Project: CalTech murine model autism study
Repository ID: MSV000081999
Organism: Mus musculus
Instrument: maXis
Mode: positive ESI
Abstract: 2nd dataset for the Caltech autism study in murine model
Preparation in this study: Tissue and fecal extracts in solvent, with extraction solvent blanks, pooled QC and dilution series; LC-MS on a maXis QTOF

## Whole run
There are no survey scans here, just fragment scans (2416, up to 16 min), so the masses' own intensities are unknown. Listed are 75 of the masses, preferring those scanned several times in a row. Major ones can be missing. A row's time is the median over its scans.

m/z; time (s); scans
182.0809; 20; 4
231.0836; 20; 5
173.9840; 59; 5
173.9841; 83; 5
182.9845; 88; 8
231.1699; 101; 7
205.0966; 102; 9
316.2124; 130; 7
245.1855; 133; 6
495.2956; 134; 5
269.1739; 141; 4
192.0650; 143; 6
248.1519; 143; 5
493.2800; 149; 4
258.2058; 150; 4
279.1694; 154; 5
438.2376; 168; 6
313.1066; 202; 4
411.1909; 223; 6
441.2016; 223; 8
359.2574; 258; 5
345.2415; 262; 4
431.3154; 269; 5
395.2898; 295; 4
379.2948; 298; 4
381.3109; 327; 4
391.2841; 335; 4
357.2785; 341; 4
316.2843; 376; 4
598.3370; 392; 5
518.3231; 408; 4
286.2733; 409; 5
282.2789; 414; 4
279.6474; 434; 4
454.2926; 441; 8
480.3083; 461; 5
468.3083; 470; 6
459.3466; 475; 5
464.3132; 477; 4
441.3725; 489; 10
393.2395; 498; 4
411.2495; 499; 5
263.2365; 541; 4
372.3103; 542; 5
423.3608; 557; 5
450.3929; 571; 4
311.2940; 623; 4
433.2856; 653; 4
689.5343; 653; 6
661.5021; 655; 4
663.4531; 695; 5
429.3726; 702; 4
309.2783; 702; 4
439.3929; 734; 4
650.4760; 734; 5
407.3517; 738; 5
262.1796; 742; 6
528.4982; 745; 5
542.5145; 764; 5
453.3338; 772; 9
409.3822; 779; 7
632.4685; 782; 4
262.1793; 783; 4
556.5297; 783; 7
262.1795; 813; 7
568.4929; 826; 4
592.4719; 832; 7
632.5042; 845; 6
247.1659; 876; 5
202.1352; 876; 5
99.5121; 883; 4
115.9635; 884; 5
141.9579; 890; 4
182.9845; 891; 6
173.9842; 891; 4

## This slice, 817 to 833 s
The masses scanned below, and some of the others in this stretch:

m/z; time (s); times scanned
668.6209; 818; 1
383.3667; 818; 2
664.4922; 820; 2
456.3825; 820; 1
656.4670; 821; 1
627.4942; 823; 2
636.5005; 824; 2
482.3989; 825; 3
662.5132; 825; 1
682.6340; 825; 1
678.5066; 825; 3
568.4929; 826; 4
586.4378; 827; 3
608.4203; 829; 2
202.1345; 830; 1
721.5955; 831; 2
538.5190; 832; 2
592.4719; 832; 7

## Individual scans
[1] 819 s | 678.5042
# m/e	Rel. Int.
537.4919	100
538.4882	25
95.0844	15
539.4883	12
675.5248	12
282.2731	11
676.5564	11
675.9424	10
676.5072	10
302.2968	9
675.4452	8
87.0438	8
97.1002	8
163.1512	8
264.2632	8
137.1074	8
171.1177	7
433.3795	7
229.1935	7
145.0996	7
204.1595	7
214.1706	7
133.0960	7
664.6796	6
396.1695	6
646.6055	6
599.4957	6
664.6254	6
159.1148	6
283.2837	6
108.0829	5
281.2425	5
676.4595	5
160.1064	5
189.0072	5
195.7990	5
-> Ion formula probably C36H73NO8P+.

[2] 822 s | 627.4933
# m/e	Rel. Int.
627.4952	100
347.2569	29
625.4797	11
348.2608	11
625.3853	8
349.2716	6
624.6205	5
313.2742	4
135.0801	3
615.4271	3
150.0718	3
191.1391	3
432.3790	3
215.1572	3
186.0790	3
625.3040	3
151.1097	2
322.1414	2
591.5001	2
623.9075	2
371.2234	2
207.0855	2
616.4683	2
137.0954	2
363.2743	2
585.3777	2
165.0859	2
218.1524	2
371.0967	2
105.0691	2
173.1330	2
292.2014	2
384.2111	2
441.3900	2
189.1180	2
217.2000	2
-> By mass alone: 135.0801 C9H11O+, 105.0691 C8H9+. No formula scored well. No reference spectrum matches.

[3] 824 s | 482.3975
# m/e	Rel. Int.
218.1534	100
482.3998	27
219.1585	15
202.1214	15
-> Tentative formulas, best first: C32H52NO2+ 0.66. Top candidate: [M+H]+ of C32H51NO2. If C32H52NO2+: assigned ions: 218.1534 C14H20NO+, 202.1214 C13H16NO+. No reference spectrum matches.

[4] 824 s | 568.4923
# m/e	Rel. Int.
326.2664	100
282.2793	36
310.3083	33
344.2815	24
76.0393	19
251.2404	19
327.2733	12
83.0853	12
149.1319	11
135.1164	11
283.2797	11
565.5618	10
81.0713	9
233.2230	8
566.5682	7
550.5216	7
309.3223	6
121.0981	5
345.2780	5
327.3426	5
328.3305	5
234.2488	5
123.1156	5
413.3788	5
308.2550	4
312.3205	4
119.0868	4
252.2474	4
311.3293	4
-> Composition C34H66NO5+; not identified further. A better scan would help confirm this.

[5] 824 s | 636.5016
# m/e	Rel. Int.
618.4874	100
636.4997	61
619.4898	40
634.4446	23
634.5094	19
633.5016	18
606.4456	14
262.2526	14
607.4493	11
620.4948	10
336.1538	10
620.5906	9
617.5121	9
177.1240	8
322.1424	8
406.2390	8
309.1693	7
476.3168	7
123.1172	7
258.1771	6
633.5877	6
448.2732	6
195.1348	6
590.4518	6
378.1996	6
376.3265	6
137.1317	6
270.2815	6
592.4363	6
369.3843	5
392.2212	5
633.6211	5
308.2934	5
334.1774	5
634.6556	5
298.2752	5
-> By mass alone: 137.1317 C10H17+, 123.1172 C9H15+. No formula scored well. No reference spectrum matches.

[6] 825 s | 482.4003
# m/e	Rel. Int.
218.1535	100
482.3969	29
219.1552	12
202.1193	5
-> Tentative formulas, best first: C32H52NO2+ 0.15. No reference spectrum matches.

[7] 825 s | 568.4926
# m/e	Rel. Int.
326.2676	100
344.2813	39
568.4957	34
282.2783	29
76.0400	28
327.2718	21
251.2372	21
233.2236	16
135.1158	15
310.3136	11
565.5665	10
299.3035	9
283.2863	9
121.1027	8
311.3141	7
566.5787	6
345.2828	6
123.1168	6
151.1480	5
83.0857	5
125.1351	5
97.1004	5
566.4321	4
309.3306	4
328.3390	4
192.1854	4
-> Ion C34H66NO5+, likely [M+H]+ of C34H65NO5; structure open. Class: Carboxylic acids and derivatives. A better scan would help confirm this.
Peaks: 76.0400: C2H6NO2+ | 83.0857: C6H11+ | 97.1004: C7H13+ | 123.1168: C9H15+ | 135.1158: C10H15+ | 151.1480: C11H19+ | 251.2372: C17H31O+ | 282.2783: C18H36NO+ | 326.2676: C19H36NO3+ | 568.4957: precursor

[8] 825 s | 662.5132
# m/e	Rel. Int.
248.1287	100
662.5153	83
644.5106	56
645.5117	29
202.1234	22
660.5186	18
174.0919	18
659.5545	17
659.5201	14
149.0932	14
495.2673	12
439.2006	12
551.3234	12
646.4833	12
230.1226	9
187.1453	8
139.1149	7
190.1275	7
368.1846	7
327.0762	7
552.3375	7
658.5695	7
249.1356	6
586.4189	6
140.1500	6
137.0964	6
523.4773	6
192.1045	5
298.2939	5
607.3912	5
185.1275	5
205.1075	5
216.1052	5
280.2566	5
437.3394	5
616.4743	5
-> Ion formula probably C43H68NO4+.

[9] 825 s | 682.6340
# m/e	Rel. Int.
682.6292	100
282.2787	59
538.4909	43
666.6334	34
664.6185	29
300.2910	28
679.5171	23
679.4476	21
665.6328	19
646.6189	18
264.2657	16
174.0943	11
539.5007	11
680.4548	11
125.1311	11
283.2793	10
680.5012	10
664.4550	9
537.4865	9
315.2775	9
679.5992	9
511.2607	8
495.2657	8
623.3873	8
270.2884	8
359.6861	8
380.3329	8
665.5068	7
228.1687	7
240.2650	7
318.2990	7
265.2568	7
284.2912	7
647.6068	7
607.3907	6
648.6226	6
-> Likely the lipid Cer 42:1;O4 (C42H83NO5, [M+H]+).

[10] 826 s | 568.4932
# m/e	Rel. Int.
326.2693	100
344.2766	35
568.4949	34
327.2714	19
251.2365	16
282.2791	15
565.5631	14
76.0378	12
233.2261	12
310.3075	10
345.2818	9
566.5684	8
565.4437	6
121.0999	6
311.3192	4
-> Ion C34H66NO5+, likely [M+H]+ of C34H65NO5; structure open. A better scan would help confirm this.
Ranked candidates for C34H65NO5 [M+H]+: CC(C)CCCCCCCCCCCC(=O)OC(CCCCCCCCCCCC(C)C)CC(=O)NCC(=O)O: 0.12 | CCCCCCCCCCCCCCC(CC(=O)NCC(=O)O)OC(=O)CCCCCCCCCCCC(C)C: 0.04 | 2-(7-henicosanoyloxyundecanoylamino)acetic acid, CCCCCCCCCCCCCCCCCCCCC(=O)OC(CCCC)CCCCCC(=O)NCC(=O)O: 0.03 | something else: 0.81
Peaks: 121.0999: C9H13+ | 233.2261: C17H29+ | 251.2365: C17H31O+ | 282.2791: C18H36NO+ | 326.2693: C19H36NO3+ | 568.4949: precursor

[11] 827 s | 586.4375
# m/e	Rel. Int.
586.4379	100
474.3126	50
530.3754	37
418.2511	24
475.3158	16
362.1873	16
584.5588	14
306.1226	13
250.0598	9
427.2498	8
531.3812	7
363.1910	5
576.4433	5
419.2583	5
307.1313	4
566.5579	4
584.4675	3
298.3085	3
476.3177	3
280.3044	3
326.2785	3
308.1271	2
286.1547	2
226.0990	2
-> Ion C36H61NO3P+, likely [M+H]+ of C36H60NO3P; structure open.
Ranked candidates for C36H60NO3P [M+H]+: CCCCN(CCCC)P(=O)(Oc1ccc(C(C)(C)C)cc1C(C)(C)C)Oc1ccc(C(C)(C)C)cc1C(C)(C)C (in silico): 0.11 | CC(C)(C)c1cc(C(C)(C)C)c(OP(N)(=O)Oc2c(C(C)(C)C)cc(C(C)(C)C)cc2C(C)(C)C)c(C(C)(C)C)c1 (in silico): 0.03 | something else: 0.86
Peaks: 362.1873: C20H29NO3P+ | 418.2511: C24H37NO3P+ | 474.3126: C28H45NO3P+ | 530.3754: C32H53NO3P+ | 586.4379: precursor

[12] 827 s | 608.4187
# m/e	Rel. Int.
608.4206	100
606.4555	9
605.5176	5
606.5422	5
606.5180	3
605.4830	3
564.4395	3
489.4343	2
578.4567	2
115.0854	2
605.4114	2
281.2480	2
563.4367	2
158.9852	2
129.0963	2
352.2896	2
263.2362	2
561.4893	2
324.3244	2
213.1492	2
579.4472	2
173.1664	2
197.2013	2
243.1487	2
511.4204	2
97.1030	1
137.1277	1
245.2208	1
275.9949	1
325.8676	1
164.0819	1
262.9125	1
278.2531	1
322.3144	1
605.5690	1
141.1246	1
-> Elutes with scan 11, and the two masses fit one molecule, C36H60NO3P, as [M+H]+ there and [M+Na]+ here. That would make the ion C36H60NNaO3P+.

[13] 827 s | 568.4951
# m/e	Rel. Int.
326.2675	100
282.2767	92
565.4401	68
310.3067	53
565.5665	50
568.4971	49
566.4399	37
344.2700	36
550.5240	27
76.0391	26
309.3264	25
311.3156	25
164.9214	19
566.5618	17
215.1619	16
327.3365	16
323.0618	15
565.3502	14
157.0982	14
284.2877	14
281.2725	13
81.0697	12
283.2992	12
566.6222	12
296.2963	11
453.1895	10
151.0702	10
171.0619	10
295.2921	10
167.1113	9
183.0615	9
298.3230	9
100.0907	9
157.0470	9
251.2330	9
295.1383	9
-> Ion formula probably C34H66NO5+. A better scan would help confirm this. Much of the strong signal is not assigned to this ion.

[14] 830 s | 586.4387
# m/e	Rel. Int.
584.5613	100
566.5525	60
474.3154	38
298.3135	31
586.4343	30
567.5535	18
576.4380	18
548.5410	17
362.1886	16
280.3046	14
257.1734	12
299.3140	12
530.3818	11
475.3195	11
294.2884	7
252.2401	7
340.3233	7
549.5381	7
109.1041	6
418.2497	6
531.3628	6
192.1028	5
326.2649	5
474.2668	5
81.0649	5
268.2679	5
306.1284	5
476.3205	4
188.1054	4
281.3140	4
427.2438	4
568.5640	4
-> Ion formula probably C36H61NO3P+. A better scan would help confirm this. Much of the strong signal is not assigned to this ion.

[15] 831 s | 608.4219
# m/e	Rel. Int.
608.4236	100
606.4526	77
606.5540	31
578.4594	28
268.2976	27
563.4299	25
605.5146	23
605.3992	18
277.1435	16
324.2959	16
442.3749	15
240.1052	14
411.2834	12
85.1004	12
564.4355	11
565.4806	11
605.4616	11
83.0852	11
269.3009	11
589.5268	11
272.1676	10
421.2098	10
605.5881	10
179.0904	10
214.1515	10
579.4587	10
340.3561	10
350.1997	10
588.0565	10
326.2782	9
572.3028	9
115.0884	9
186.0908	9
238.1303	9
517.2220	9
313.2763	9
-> Comes out with scan 11, and the two masses fit one molecule, C36H60NO3P, as [M+H]+ there and [M+Na]+ here. Without that clue: By mass alone: 85.1004 C6H13+, 83.0852 C6H11+. No formula scored well. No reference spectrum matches.

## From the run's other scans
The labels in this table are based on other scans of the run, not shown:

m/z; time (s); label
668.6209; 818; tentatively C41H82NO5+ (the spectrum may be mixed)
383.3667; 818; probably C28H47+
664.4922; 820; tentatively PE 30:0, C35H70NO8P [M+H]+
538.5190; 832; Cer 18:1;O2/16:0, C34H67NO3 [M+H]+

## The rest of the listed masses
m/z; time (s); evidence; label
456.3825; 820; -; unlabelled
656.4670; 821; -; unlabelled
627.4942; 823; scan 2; unlabelled
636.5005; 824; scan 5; unlabelled
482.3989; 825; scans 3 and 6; unlabelled
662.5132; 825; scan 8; tentatively C43H68NO4+
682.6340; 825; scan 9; likely Cer 42:1;O4, C42H83NO5 [M+H]+
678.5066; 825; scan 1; tentatively C36H73NO8P+
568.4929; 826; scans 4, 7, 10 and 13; probably C34H65NO5 [M+H]+
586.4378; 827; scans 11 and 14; probably C36H60NO3P [M+H]+
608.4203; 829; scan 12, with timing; probably [M+Na]+ of the molecule that gives 586.4378 (C36H60NO3P)
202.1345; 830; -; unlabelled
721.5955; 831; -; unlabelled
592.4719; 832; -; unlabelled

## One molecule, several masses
- At 827 s, 2 masses probably come from one molecule, C36H60NO3P: 586.4378 [M+H]+ and 608.4203 [M+Na]+.